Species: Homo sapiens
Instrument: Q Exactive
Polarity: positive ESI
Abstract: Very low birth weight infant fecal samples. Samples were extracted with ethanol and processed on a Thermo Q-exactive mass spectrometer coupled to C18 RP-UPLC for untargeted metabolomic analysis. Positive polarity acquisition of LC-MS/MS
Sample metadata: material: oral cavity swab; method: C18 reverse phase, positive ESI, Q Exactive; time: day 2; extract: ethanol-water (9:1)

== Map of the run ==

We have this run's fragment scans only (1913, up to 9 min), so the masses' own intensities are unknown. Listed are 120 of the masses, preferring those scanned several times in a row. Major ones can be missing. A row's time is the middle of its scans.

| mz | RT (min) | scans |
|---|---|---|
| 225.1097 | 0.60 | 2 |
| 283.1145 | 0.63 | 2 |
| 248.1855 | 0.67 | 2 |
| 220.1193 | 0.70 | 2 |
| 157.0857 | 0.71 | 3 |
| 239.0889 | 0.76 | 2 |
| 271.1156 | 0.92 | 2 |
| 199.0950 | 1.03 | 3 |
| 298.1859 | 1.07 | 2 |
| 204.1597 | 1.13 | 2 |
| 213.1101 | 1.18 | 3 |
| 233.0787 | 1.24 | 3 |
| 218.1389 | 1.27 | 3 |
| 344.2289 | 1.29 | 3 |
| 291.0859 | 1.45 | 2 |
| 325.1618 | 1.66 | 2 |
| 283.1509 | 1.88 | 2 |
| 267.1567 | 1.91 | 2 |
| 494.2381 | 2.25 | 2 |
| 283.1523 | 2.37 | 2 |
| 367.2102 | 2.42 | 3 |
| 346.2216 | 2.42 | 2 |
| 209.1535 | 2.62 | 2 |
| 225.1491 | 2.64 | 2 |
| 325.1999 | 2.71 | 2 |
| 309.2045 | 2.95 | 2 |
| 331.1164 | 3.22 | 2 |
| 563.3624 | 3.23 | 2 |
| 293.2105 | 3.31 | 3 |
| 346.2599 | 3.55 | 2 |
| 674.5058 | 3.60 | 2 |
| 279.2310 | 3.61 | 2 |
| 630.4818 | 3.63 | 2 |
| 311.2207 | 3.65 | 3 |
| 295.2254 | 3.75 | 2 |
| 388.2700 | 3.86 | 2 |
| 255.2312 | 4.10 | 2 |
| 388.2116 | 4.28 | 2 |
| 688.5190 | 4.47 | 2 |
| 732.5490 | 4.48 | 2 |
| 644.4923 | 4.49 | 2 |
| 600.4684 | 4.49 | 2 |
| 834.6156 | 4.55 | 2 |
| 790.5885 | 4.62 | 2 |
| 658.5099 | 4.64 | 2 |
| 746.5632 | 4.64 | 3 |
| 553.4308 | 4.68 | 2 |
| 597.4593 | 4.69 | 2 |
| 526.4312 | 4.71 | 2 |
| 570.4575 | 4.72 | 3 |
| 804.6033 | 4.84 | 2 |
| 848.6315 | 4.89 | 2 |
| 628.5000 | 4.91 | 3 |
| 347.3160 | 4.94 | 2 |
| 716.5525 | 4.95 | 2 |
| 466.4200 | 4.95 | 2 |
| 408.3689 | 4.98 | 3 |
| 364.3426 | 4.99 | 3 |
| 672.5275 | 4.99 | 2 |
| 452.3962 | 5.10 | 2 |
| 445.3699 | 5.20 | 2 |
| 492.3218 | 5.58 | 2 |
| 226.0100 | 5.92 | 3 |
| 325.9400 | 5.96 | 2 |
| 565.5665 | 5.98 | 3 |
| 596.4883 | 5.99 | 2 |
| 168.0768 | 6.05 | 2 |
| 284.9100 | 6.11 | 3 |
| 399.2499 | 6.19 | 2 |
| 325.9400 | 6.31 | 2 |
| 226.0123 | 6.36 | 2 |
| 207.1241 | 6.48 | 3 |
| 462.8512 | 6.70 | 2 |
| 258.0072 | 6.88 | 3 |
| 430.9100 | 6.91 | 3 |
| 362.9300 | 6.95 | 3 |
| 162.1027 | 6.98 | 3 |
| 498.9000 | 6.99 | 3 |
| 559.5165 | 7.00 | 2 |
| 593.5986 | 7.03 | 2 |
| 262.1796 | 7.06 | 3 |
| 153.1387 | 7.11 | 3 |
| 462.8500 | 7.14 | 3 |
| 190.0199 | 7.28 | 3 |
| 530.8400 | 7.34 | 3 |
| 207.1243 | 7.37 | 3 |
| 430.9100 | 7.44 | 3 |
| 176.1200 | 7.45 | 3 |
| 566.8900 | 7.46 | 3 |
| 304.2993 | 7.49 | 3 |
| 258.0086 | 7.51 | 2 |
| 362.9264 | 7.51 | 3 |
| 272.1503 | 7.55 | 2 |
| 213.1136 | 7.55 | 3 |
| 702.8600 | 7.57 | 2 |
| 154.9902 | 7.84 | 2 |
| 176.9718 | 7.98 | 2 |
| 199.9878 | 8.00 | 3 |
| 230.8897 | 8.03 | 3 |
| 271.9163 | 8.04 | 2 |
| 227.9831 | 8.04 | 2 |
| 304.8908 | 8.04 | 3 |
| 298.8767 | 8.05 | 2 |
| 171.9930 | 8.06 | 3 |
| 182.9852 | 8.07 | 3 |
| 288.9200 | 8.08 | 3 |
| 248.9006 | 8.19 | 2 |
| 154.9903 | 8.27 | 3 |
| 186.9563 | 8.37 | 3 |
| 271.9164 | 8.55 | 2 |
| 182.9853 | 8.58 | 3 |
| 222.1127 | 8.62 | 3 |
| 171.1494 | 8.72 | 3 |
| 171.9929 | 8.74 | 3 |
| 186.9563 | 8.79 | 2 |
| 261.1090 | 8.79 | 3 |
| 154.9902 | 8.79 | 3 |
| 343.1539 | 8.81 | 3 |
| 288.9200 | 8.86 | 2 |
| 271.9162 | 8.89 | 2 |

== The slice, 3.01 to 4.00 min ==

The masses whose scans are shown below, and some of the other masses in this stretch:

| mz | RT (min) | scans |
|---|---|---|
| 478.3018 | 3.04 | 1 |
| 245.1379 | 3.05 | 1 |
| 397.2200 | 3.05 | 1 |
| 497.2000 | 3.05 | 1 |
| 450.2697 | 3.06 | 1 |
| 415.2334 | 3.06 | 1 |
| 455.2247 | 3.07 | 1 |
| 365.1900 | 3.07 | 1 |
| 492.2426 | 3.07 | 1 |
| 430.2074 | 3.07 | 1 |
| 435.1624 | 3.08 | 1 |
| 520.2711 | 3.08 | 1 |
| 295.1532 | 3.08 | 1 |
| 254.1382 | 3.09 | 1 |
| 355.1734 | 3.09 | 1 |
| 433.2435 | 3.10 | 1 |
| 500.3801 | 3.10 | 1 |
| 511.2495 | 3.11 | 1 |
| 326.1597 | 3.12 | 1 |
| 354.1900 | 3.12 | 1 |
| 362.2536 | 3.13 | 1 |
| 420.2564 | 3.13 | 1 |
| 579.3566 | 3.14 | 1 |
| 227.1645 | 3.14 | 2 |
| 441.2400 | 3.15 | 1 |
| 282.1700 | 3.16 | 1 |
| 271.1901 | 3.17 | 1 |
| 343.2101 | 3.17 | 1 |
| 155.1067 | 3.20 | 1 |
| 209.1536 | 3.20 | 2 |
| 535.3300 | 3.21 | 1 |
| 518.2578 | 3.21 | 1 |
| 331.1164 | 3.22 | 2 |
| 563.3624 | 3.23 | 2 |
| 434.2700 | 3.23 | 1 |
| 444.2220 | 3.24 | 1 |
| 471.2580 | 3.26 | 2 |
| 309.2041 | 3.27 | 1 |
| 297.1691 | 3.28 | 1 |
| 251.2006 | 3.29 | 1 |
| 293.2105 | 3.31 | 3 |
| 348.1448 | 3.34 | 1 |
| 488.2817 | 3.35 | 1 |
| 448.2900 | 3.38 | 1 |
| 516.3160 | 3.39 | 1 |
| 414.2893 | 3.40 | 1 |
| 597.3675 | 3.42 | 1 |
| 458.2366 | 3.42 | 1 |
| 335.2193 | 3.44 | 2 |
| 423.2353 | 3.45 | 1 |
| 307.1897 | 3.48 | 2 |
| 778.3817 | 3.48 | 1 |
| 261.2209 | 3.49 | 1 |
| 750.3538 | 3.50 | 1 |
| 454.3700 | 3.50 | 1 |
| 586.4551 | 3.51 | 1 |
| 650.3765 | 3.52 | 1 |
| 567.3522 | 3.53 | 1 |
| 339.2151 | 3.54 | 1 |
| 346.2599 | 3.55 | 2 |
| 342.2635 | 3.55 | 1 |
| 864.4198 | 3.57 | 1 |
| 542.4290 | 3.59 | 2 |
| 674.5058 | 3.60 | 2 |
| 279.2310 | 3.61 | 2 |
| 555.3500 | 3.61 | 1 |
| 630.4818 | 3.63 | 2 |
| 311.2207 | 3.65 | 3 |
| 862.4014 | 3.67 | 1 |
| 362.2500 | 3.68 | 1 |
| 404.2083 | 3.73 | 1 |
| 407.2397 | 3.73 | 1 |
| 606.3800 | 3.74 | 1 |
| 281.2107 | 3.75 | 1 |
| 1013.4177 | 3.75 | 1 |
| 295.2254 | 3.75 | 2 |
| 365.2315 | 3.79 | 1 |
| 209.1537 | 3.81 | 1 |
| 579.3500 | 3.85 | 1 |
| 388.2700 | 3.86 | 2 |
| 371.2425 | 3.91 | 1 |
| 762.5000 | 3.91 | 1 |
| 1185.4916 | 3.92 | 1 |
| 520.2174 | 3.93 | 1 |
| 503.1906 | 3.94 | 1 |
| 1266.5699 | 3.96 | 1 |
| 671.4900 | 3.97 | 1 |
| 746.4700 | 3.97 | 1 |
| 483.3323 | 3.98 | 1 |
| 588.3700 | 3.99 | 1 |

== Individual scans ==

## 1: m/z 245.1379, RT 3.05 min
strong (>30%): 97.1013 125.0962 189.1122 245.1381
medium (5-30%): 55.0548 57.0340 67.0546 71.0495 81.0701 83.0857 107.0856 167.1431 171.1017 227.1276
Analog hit: Diethyl 2-methyl-3-oxosuccinate | CCOC(=O)C(=O)C(C)C(=O)OCC | [M+H]+ | delta +42.0470 | +C3H6. Ion C12H21O5+, neutral C12H20O5. The scaffold is a hypothesis.
Peaks:
  m/z 245.1381 C12H21O5+ precursor
  m/z 189.1122 C9H17O4+ (loss of C3H4O)
  m/z 171.1017 C9H15O3+ (loss of C3H6O2)
  m/z 167.1431 C11H19O+ (loss of CH2O4)
  m/z 125.0962 C8H13O+
  m/z 107.0856 C8H11+
  m/z 97.1013 C7H13+
  m/z 83.0857 C6H11+
  m/z 81.0701 C6H9+
  m/z 71.0495 C4H7O+
  m/z 67.0546 C5H7+
  m/z 57.0340 C3H5O+
  m/z 55.0548 C4H7+

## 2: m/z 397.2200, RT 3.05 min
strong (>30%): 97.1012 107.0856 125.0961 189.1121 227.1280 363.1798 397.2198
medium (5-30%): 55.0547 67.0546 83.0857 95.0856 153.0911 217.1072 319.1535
Small ions: 107.0856 C8H11+, 97.1012 C7H13+, 95.0856 C7H11+, 83.0857 C6H11+, 67.0546 C5H7+, 55.0547 C4H7+. Formula candidates: C21H33O7+ 0.26. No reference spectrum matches.

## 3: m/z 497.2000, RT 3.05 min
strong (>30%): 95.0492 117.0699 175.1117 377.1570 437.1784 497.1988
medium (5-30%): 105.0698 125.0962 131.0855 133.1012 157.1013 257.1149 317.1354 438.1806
C22H34NaO11+; most likely C22H34O11 as [M+Na]+. No structure assigned. (p = 0.97).
Peaks:
  m/z 497.1988 C22H34NaO11+ precursor
  m/z 437.1784 C20H30NaO9+ (loss of C2H4O2)
  m/z 377.1570 C18H26NaO7+
  m/z 317.1354 C16H22NaO5+
  m/z 257.1149 C14H18NaO3+
  m/z 175.1117 C12H15O+
  m/z 157.1013 C12H13+
  m/z 133.1012 C10H13+
  m/z 131.0855 C10H11+
  m/z 125.0962 C8H13O+
  m/z 117.0699 C9H9+
  m/z 105.0698 C8H9+
  m/z 95.0492 C6H7O+

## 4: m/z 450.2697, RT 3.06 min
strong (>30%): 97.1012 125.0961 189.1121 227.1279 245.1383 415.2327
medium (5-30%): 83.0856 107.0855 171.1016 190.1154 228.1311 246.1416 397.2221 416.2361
Ion formula probably C21H40NO9+.
Peaks:
  m/z 415.2327 C21H35O8+ (loss of H2O + NH3)
  m/z 397.2221 C21H33O7+ (loss of 2 H2O + NH3)
  m/z 245.1383 C12H21O5+
  m/z 227.1279 C12H19O4+
  m/z 189.1121 C9H17O4+
  m/z 171.1016 C9H15O3+
  m/z 125.0961 C8H13O+
  m/z 107.0855 C8H11+
  m/z 97.1012 C7H13+
  m/z 83.0856 C6H11+

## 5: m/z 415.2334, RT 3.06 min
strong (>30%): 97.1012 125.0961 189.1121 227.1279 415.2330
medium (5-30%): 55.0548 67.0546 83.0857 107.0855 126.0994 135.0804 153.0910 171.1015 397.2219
The ion is C21H35O8+. (p = 0.94).
Peaks:
  m/z 415.2330 C21H35O8+ precursor
  m/z 397.2219 C21H33O7+ (loss of H2O)
  m/z 227.1279 C12H19O4+
  m/z 189.1121 C9H17O4+
  m/z 171.1015 C9H15O3+
  m/z 153.0910 C9H13O2+
  m/z 135.0804 C9H11O+
  m/z 125.0961 C8H13O+
  m/z 107.0855 C8H11+
  m/z 97.1012 C7H13+
  m/z 83.0857 C6H11+
  m/z 67.0546 C5H7+
  m/z 55.0548 C4H7+

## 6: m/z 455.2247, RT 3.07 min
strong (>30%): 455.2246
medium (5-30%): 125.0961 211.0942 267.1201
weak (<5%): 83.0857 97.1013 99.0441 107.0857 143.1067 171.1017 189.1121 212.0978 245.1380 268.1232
Ion formula probably C21H36NaO9+.
Peaks:
  m/z 455.2246 C21H36NaO9+ precursor
  m/z 267.1201 C12H20NaO5+
  m/z 245.1380 C12H21O5+
  m/z 211.0942 C9H16NaO4+
  m/z 189.1121 C9H17O4+
  m/z 171.1017 C9H15O3+
  m/z 143.1067 C8H15O2+
  m/z 125.0961 C8H13O+
  m/z 107.0857 C8H11+
  m/z 99.0441 C5H7O2+
  m/z 97.1013 C7H13+
  m/z 83.0857 C6H11+

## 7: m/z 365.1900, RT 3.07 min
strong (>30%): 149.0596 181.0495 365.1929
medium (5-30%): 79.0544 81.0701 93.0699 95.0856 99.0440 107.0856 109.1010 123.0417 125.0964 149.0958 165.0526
Small ions: 125.0964 C8H13O+, 109.1010 C8H13+, 107.0856 C8H11+, 95.0856 C7H11+, 93.0699 C7H9+, 81.0701 C6H9+, 79.0544 C6H7+. Formula: undetermined. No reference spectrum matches.

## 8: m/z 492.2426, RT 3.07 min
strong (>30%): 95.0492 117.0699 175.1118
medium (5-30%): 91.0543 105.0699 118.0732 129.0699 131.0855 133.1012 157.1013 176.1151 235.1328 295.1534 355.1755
Comes out with scan 3, and together they fit one molecule, C22H34O11, as [M+Na]+ there and [M+NH4]+ here. The ion is then C22H38NO11+.
Peaks:
  m/z 355.1755 C18H27O7+
  m/z 295.1534 C16H23O5+
  m/z 235.1328 C14H19O3+
  m/z 175.1118 C12H15O+
  m/z 157.1013 C12H13+
  m/z 133.1012 C10H13+
  m/z 131.0855 C10H11+
  m/z 129.0699 C10H9+
  m/z 117.0699 C9H9+
  m/z 105.0699 C8H9+
  m/z 95.0492 C6H7O+
  m/z 91.0543 C7H7+

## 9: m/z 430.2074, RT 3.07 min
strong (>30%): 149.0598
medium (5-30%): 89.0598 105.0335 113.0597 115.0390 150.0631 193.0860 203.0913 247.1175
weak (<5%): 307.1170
C20H32NO9+; most likely C20H28O9 as [M+NH4]+. No structure assigned. (p = 0.96). Class: Benzene and substituted derivatives.
Peaks:
  m/z 247.1175 C11H19O6+
  m/z 203.0913 C9H15O5+
  m/z 193.0860 C11H13O3+
  m/z 149.0598 C9H9O2+
  m/z 115.0390 C5H7O3+
  m/z 113.0597 C6H9O2+
  m/z 105.0335 C7H5O+
  m/z 89.0598 C4H9O2+
Possible structures for C20H28O9 [M+NH4]+ (probability):
  O=C(CCCC(=O)OCCOCCOC(=O)c1ccccc1)OCCOCCO (in silico), p=0.12
  other, p=0.88

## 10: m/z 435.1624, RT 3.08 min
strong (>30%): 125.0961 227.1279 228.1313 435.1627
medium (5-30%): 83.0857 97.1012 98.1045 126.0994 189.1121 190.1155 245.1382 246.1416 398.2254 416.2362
Appears at about the same time as scan 9, and together they fit one molecule, C20H28O9, as [M+NH4]+ there and [M+Na]+ here. That would make the ion C20H28NaO9+.
Peaks:
  m/z 435.1627 C20H28NaO9+ precursor
  m/z 246.1416 C19H18+•
  m/z 245.1382 C12H21O5+
  m/z 227.1279 C12H19O4+
  m/z 189.1121 C9H17O4+
  m/z 125.0961 C8H13O+
  m/z 97.1012 C7H13+
  m/z 83.0857 C6H11+

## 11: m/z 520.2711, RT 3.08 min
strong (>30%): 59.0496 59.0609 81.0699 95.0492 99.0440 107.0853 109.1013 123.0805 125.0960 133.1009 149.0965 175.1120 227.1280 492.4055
Small ions: 149.0965 C10H13O+, 133.1009 C10H13+, 109.1013 C8H13+, 107.0853 C8H11+, 81.0699 C6H9+, 59.0609 C2H7N2+, 59.0496 C3H7O+. Formula candidates: C31H38NO6+ 0.11. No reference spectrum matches.

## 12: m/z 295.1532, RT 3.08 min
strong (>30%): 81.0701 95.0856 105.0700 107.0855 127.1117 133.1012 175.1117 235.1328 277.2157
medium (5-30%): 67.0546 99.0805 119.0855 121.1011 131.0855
Ion formula probably C14H24NaO5+. Another ion of the same compound would help confirm this. (p = 0.80).
Peaks:
  m/z 235.1328 C14H19O3+
  m/z 175.1117 C12H15O+
  m/z 133.1012 C10H13+
  m/z 131.0855 C10H11+
  m/z 127.1117 C8H15O+
  m/z 121.1011 C9H13+
  m/z 119.0855 C9H11+
  m/z 107.0855 C8H11+
  m/z 105.0700 C8H9+
  m/z 99.0805 C6H11O+
  m/z 95.0856 C7H11+
  m/z 81.0701 C6H9+
  m/z 67.0546 C5H7+

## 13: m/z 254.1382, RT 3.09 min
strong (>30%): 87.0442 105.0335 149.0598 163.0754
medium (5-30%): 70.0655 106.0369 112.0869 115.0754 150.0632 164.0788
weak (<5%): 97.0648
C13H20NO4+; most likely C13H16O4 as [M+NH4]+. No structure assigned. (p = 0.95). Class: Benzene and substituted derivatives.
Peaks:
  m/z 163.0754 C10H11O2+ (loss of C3H9NO2)
  m/z 149.0598 C9H9O2+
  m/z 115.0754 C6H11O2+
  m/z 105.0335 C7H5O+
  m/z 97.0648 C6H9O+
  m/z 87.0442 C4H7O2+

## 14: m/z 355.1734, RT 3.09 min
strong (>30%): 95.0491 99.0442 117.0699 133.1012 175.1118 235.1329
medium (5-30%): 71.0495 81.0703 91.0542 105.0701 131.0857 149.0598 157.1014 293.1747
C18H27O7+; most likely C18H26O7 as [M+H]+. No structure assigned. A better scan would help confirm this. (p = 0.82).
Peaks:
  m/z 293.1747 C17H25O4+ (loss of CH2O3)
  m/z 235.1329 C14H19O3+
  m/z 175.1118 C12H15O+
  m/z 157.1014 C12H13+
  m/z 149.0598 C9H9O2+
  m/z 133.1012 C10H13+
  m/z 131.0857 C10H11+
  m/z 117.0699 C9H9+
  m/z 105.0701 C8H9+
  m/z 99.0442 C5H7O2+
  m/z 95.0491 C6H7O+
  m/z 91.0542 C7H7+
  m/z 81.0703 C6H9+
  m/z 71.0495 C4H7O+

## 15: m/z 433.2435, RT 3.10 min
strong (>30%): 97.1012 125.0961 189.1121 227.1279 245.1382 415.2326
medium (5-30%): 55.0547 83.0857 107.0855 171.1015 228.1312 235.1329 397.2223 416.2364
Ion formula probably C21H37O9+.
Peaks:
  m/z 415.2326 C21H35O8+ (loss of H2O)
  m/z 397.2223 C21H33O7+ (loss of 2 H2O)
  m/z 245.1382 C12H21O5+
  m/z 235.1329 C14H19O3+
  m/z 227.1279 C12H19O4+
  m/z 189.1121 C9H17O4+
  m/z 171.1015 C9H15O3+
  m/z 125.0961 C8H13O+
  m/z 107.0855 C8H11+
  m/z 97.1012 C7H13+
  m/z 83.0857 C6H11+
  m/z 55.0547 C4H7+

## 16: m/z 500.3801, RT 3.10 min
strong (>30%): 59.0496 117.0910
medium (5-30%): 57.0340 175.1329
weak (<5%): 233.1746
[M+NH4]+ of C24H50O9, probably PPG (8), CC(O)COC(C)COC(C)COC(C)COC(C)COC(C)COC(C)COC(C)CO. (p = 0.72). Class: Organooxygen compounds.
Peaks:
  m/z 233.1746 C12H25O4+
  m/z 175.1329 C9H19O3+
  m/z 117.0910 C6H13O2+
  m/z 59.0496 C3H7O+
  m/z 57.0340 C3H5O+
Possible structures for C24H50O9 [M+NH4]+ (probability):
  PPG (8), CC(O)COC(C)COC(C)COC(C)COC(C)COC(C)COC(C)COC(C)CO, p=0.72
  CC(O)COC(C)COC(C)COC(C)COCC(C)OCC(C)OCC(C)OCC(C)O, p=0.06
  other, p=0.22

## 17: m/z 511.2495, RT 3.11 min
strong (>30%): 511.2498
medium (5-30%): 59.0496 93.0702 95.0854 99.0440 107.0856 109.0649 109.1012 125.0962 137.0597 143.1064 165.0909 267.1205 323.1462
Comes out with scan 1, and together they fit one molecule, C12H20O5, as [M+H]+ there and [2M+Na]+ here. That would make the ion C24H40NaO10+.
Peaks:
  m/z 511.2498 C24H40NaO10+ precursor
  m/z 323.1462 C15H24NaO6+
  m/z 267.1205 C12H20NaO5+
  m/z 165.0909 C10H13O2+
  m/z 143.1064 C8H15O2+
  m/z 137.0597 C8H9O2+
  m/z 125.0962 C8H13O+
  m/z 109.1012 C8H13+
  m/z 109.0649 C7H9O+
  m/z 107.0856 C8H11+
  m/z 99.0440 C5H7O2+
  m/z 95.0854 C7H11+
  m/z 93.0702 C7H9+
  m/z 59.0496 C3H7O+

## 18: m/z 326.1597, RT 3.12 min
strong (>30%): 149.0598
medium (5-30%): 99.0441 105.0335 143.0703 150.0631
C16H24NO6+; most likely C16H20O6 as [M+NH4]+. No structure assigned. (p = 0.99). Class: Benzene and substituted derivatives.
Peaks:
  m/z 149.0598 C9H9O2+
  m/z 143.0703 C7H11O3+
  m/z 105.0335 C7H5O+
  m/z 99.0441 C5H7O2+
Possible structures for C16H20O6 [M+NH4]+ (probability):
  CC(=O)CCC(=O)OCCOCCOC(=O)c1ccccc1 (in silico), p=0.20
  other, p=0.80

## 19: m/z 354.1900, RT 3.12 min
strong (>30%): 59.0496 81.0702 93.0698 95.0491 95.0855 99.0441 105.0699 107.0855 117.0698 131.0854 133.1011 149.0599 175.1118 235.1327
Ion formula probably C16H29NNaO6+. Another ion of the same compound would help confirm this. (p = 0.78).
Peaks:
  m/z 235.1327 C14H19O3+
  m/z 175.1118 C12H15O+
  m/z 149.0599 C9H9O2+
  m/z 133.1011 C10H13+
  m/z 131.0854 C10H11+
  m/z 117.0698 C9H9+
  m/z 107.0855 C8H11+
  m/z 105.0699 C8H9+
  m/z 99.0441 C5H7O2+
  m/z 95.0855 C7H11+
  m/z 95.0491 C6H7O+
  m/z 93.0698 C7H9+
  m/z 81.0702 C6H9+
  m/z 59.0496 C3H7O+

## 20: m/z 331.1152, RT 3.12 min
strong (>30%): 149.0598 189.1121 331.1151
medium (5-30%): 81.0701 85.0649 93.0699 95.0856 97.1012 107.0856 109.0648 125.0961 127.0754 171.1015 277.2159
Small ions: 107.0856 C8H11+, 97.1012 C7H13+, 95.0856 C7H11+, 93.0699 C7H9+, 81.0701 C6H9+. Formula candidates: C11H24O9P+ 0.34; C16H18F3O4+ 0.17; C16H20NaO6+ 0.15. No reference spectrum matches.

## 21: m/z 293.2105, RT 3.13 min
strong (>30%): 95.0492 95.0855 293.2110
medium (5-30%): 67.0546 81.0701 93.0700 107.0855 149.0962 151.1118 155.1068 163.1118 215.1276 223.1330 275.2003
The ion is C18H29O3+. (p = 1.00). Class: Fatty Acyls.
Peaks:
  m/z 293.2110 C18H29O3+ precursor
  m/z 275.2003 C18H27O2+ (loss of H2O)
  m/z 223.1330 C13H19O3+ (loss of C5H10)
  m/z 163.1118 C11H15O+
  m/z 155.1068 C9H15O2+
  m/z 151.1118 C10H15O+
  m/z 149.0962 C10H13O+
  m/z 107.0855 C8H11+
  m/z 95.0855 C7H11+
  m/z 95.0492 C6H7O+
  m/z 93.0700 C7H9+
  m/z 81.0701 C6H9+
  m/z 67.0546 C5H7+

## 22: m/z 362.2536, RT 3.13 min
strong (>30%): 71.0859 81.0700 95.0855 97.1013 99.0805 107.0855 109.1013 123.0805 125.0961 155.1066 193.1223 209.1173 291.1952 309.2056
C18H36NO6+; most likely C18H32O6 as [M+NH4]+. No structure assigned. (p = 1.00).
Peaks:
  m/z 309.2056 C18H29O4+ (loss of 2 H2O + NH3)
  m/z 291.1952 C18H27O3+
  m/z 193.1223 C12H17O2+
  m/z 155.1066 C9H15O2+
  m/z 125.0961 C8H13O+
  m/z 123.0805 C8H11O+
  m/z 109.1013 C8H13+
  m/z 107.0855 C8H11+
  m/z 99.0805 C6H11O+
  m/z 97.1013 C7H13+
  m/z 95.0855 C7H11+
  m/z 81.0700 C6H9+
  m/z 71.0859 C5H11+

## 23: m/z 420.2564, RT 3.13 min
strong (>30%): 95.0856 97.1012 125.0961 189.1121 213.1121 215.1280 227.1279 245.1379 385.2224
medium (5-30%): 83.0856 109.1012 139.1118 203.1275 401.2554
Ion formula probably C20H38NO8+. A better scan would help confirm this. (p = 0.61).
Peaks:
  m/z 385.2224 C20H33O7+ (loss of H2O + NH3)
  m/z 245.1379 C12H21O5+
  m/z 227.1279 C12H19O4+
  m/z 215.1280 C11H19O4+
  m/z 213.1121 C11H17O4+
  m/z 203.1275 C10H19O4+
  m/z 189.1121 C9H17O4+
  m/z 139.1118 C9H15O+
  m/z 125.0961 C8H13O+
  m/z 109.1012 C8H13+
  m/z 97.1012 C7H13+
  m/z 95.0856 C7H11+
  m/z 83.0856 C6H11+

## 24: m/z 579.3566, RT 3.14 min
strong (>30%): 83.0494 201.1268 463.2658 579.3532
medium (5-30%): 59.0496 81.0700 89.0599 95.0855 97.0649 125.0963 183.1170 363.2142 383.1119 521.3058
Small ions: 125.0963 C8H13O+, 95.0855 C7H11+, 89.0599 C4H9O2+, 83.0494 C5H7O+, 81.0700 C6H9+, 59.0496 C3H7O+. Formula: undetermined. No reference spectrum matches.

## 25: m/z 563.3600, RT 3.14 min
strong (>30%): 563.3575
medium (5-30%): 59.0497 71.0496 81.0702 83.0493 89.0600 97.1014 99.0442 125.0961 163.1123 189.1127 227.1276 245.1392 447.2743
Small ions: 163.1123 C11H15O+, 97.1014 C7H13+, 89.0600 C4H9O2+, 81.0702 C6H9+, 71.0496 C4H7O+, 59.0497 C3H7O+. Formula candidates: C32H51O8+ 0.35. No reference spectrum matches.

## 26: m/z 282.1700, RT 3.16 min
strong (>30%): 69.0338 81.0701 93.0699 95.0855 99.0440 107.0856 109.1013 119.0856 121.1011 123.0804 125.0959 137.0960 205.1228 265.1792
The ion is C15H24NO4+. (p = 1.00).
Peaks:
  m/z 205.1228 C13H17O2+ (loss of C2H7NO2)
  m/z 137.0960 C9H13O+
  m/z 125.0959 C8H13O+
  m/z 123.0804 C8H11O+
  m/z 121.1011 C9H13+
  m/z 119.0856 C9H11+
  m/z 109.1013 C8H13+
  m/z 107.0856 C8H11+
  m/z 99.0440 C5H7O2+
  m/z 95.0855 C7H11+
  m/z 93.0699 C7H9+
  m/z 81.0701 C6H9+
  m/z 69.0338 C4H5O+

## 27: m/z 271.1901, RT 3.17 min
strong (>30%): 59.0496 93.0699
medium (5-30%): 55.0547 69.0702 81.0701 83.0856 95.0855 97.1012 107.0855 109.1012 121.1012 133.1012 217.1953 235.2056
C15H27O4+; most likely C15H26O4 as [M+H]+. No structure assigned. (p = 0.92).
Peaks:
  m/z 133.1012 C10H13+
  m/z 121.1012 C9H13+
  m/z 109.1012 C8H13+
  m/z 107.0855 C8H11+
  m/z 97.1012 C7H13+
  m/z 95.0855 C7H11+
  m/z 93.0699 C7H9+
  m/z 83.0856 C6H11+
  m/z 81.0701 C6H9+
  m/z 69.0702 C5H9+
  m/z 59.0496 C3H7O+
  m/z 55.0547 C4H7+

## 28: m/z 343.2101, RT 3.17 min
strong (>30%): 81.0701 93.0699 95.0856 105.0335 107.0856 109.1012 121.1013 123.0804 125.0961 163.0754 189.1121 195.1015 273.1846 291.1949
Ion formula probably C18H31O6+. (p = 0.56).
Peaks:
  m/z 195.1015 C11H15O3+
  m/z 189.1121 C9H17O4+
  m/z 163.0754 C10H11O2+
  m/z 125.0961 C8H13O+
  m/z 123.0804 C8H11O+
  m/z 121.1013 C9H13+
  m/z 109.1012 C8H13+
  m/z 107.0856 C8H11+
  m/z 105.0335 C7H5O+
  m/z 95.0856 C7H11+
  m/z 93.0699 C7H9+
  m/z 81.0701 C6H9+

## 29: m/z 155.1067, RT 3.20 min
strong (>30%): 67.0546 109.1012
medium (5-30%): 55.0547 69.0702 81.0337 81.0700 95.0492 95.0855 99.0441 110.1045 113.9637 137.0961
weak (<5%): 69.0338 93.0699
The ion is C9H15O2+. (p = 1.00).
Peaks:
  m/z 137.0961 C9H13O+ (loss of H2O)
  m/z 109.1012 C8H13+ (loss of CH2O2)
  m/z 99.0441 C5H7O2+ (loss of C4H8)
  m/z 95.0855 C7H11+ (loss of C2H4O2)
  m/z 95.0492 C6H7O+ (loss of C3H8O)
  m/z 93.0699 C7H9+ (loss of C2H6O2)
  m/z 81.0700 C6H9+ (loss of C3H6O2)
  m/z 81.0337 C5H5O+ (loss of C4H10O)
  m/z 69.0702 C5H9+ (loss of C4H6O2)
  m/z 69.0338 C4H5O+ (loss of C5H10O)
  m/z 67.0546 C5H7+ (loss of C4H8O2)
  m/z 55.0547 C4H7+

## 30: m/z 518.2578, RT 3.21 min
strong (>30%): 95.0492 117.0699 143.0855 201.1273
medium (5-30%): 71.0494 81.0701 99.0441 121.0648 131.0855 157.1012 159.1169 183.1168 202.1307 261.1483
C24H40NO11+; most likely C24H36O11 as [M+NH4]+. No structure assigned. (p = 0.96).
Peaks:
  m/z 261.1483 C16H21O3+
  m/z 201.1273 C14H17O+
  m/z 183.1168 C14H15+
  m/z 159.1169 C12H15+
  m/z 157.1012 C12H13+
  m/z 143.0855 C11H11+
  m/z 131.0855 C10H11+
  m/z 121.0648 C8H9O+
  m/z 117.0699 C9H9+
  m/z 99.0441 C5H7O2+
  m/z 95.0492 C6H7O+
  m/z 81.0701 C6H9+
  m/z 71.0494 C4H7O+

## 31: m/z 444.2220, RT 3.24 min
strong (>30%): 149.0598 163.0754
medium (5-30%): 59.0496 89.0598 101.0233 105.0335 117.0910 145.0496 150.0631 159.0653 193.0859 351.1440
C21H34NO9+; most likely C21H30O9 as [M+NH4]+. No structure assigned. (p = 0.97). Class: Benzene and substituted derivatives.
Peaks:
  m/z 351.1440 C18H23O7+
  m/z 193.0859 C11H13O3+
  m/z 163.0754 C10H11O2+
  m/z 159.0653 C7H11O4+
  m/z 149.0598 C9H9O2+
  m/z 145.0496 C6H9O4+
  m/z 117.0910 C6H13O2+
  m/z 105.0335 C7H5O+
  m/z 101.0233 C4H5O3+
  m/z 89.0598 C4H9O2+
  m/z 59.0496 C3H7O+

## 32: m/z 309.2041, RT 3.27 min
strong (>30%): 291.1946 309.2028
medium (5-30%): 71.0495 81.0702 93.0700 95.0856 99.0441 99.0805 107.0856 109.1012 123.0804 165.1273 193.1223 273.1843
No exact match. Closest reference: FA 18:3;O2 ([M+H-H2O]+ 293.2111), shifted by +15.9949 (+O). Ion formula C18H29O4+. The formula is firmer than the structure.
Peaks:
  m/z 309.2028 C18H29O4+ precursor
  m/z 291.1946 C18H27O3+ (loss of H2O)
  m/z 193.1223 C12H17O2+
  m/z 165.1273 C11H17O+
  m/z 123.0804 C8H11O+
  m/z 109.1012 C8H13+
  m/z 107.0856 C8H11+
  m/z 99.0805 C6H11O+
  m/z 99.0441 C5H7O2+
  m/z 95.0856 C7H11+
  m/z 93.0700 C7H9+
  m/z 81.0702 C6H9+
  m/z 71.0495 C4H7O+

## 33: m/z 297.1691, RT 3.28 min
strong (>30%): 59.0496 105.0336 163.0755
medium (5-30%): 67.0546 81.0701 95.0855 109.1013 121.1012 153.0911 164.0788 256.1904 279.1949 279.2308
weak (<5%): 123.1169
C16H25O5+; most likely C16H24O5 as [M+H]+. No structure assigned. (p = 0.93). Class: Benzene and substituted derivatives.
Peaks:
  m/z 163.0755 C10H11O2+
  m/z 153.0911 C9H13O2+
  m/z 123.1169 C9H15+
  m/z 121.1012 C9H13+
  m/z 109.1013 C8H13+
  m/z 105.0336 C7H5O+
  m/z 95.0855 C7H11+
  m/z 81.0701 C6H9+
  m/z 67.0546 C5H7+
  m/z 59.0496 C3H7O+
Possible structures for C16H24O5 [M+H]+ (probability):
  CC(CO)OCC(C)OCC(C)OC(=O)c1ccccc1, p=0.19
  2-[2-(2-hydroxypropoxy)propoxy]propyl benzoate, CC(O)COC(C)COC(C)COC(=O)c1ccccc1, p=0.05
  other, p=0.76

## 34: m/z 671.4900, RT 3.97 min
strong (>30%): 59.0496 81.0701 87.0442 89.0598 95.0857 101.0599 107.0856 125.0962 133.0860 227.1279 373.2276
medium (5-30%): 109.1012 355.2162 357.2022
Small ions: 109.1012 C8H13+, 107.0856 C8H11+, 95.0857 C7H11+, 89.0598 C4H9O2+, 87.0442 C4H7O2+, 81.0701 C6H9+, 59.0496 C3H7O+. Formula: undetermined. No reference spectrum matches.

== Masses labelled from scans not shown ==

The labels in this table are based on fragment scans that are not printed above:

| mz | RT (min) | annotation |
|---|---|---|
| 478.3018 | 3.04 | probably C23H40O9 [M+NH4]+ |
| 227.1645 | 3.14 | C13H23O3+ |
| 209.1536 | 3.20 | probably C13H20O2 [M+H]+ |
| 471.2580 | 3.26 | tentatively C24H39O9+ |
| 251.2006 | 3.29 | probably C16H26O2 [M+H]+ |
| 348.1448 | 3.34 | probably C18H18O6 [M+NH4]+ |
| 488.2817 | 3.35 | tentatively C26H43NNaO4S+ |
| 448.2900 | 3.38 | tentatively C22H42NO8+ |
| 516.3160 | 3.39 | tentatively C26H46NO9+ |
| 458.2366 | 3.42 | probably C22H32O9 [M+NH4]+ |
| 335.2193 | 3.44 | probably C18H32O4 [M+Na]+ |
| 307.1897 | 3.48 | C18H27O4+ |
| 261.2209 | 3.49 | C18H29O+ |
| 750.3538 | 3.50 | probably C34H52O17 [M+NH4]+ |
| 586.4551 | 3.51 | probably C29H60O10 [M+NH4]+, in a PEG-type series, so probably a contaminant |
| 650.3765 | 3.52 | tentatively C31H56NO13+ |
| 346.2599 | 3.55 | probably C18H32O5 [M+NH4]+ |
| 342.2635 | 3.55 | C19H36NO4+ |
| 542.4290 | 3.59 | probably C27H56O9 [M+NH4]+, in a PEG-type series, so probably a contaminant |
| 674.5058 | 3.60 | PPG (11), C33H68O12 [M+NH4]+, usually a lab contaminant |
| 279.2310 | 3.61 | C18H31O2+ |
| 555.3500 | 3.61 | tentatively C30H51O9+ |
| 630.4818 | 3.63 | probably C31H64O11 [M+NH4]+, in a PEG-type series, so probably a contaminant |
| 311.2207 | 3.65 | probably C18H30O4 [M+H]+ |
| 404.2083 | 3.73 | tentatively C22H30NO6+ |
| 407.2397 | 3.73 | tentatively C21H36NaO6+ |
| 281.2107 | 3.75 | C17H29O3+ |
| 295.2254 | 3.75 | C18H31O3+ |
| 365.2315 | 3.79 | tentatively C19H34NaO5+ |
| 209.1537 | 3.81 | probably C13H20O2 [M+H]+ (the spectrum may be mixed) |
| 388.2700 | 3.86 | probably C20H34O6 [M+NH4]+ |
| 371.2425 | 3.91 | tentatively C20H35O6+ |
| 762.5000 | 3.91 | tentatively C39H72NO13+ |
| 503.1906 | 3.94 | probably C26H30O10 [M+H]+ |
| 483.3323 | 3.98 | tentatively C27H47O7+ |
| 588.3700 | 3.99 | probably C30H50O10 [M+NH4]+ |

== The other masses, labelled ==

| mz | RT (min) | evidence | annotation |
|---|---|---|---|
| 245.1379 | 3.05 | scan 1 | probably C12H20O5 [M+H]+ |
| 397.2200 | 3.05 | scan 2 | unknown |
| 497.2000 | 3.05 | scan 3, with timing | probably [M+Na]+ of the molecule that gives 492.2426 (C22H34O11) |
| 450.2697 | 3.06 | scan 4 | tentatively C21H40NO9+ |
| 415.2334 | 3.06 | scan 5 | C21H35O8+ |
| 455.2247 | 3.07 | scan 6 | tentatively C21H36NaO9+ |
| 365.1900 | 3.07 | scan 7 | unknown |
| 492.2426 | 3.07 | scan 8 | probably C22H34O11 [M+NH4]+ |
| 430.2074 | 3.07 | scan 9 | probably C20H28O9 [M+NH4]+ |
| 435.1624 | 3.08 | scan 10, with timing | probably [M+Na]+ of the molecule that gives 430.2074 (C20H28O9) |
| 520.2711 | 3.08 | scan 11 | unknown |
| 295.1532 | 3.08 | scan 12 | tentatively C14H24NaO5+ |
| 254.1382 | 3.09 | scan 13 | probably C13H16O4 [M+NH4]+ |
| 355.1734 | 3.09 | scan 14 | probably C18H26O7 [M+H]+ |
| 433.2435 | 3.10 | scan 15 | tentatively C21H37O9+ |
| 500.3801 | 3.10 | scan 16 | likely PPG (8), C24H50O9 [M+NH4]+, usually a lab contaminant |
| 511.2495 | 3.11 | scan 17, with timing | probably [2M+Na]+ of the molecule that gives 245.1379 (C12H20O5) |
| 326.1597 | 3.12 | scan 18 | probably C16H20O6 [M+NH4]+ |
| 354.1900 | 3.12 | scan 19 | tentatively C16H29NNaO6+ |
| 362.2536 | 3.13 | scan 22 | probably C18H32O6 [M+NH4]+ |
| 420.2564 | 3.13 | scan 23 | tentatively C20H38NO8+ |
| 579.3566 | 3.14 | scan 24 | unknown |
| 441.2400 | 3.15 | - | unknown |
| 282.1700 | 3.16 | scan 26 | C15H24NO4+ |
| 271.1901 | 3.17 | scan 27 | probably C15H26O4 [M+H]+ |
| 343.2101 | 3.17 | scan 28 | tentatively C18H31O6+ |
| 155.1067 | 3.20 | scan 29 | C9H15O2+ |
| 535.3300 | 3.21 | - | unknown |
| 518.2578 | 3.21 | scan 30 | probably C24H36O11 [M+NH4]+ |
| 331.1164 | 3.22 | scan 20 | unknown |
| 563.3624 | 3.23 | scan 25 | unknown |
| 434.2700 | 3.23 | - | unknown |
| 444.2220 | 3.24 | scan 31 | probably C21H30O9 [M+NH4]+ |
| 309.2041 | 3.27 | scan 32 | C18H29O4+ |
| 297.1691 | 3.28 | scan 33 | probably C16H24O5 [M+H]+ |
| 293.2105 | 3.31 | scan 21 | C18H29O3+ |
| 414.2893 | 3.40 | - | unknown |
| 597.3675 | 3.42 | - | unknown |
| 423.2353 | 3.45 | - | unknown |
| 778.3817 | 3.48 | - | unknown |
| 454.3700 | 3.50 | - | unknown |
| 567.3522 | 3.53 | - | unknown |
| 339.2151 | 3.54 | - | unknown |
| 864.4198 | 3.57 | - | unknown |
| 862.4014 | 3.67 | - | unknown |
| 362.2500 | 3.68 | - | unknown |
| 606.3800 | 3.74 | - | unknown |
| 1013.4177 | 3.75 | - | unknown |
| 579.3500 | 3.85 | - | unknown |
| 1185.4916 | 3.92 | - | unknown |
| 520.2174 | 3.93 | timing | probably [M+NH4]+ of the molecule that gives 503.1906 (C26H30O10) |
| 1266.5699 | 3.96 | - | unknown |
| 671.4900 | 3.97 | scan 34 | unknown |
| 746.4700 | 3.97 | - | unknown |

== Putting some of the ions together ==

- At 3.05 min, 2 masses probably come from one molecule, C12H20O5: 245.1379 [M+H]+ and 511.2495 [2M+Na]+.
- At 3.07 min, 2 masses probably come from one molecule, C22H34O11: 492.2426 [M+NH4]+ and 497.2000 [M+Na]+.
- At 3.07 min, 2 masses probably come from one molecule, C20H28O9: 430.2074 [M+NH4]+ and 435.1624 [M+Na]+.
- At 3.94 min, 2 masses probably come from one molecule, C26H30O10: 503.1906 [M+H]+ and 520.2174 [M+NH4]+.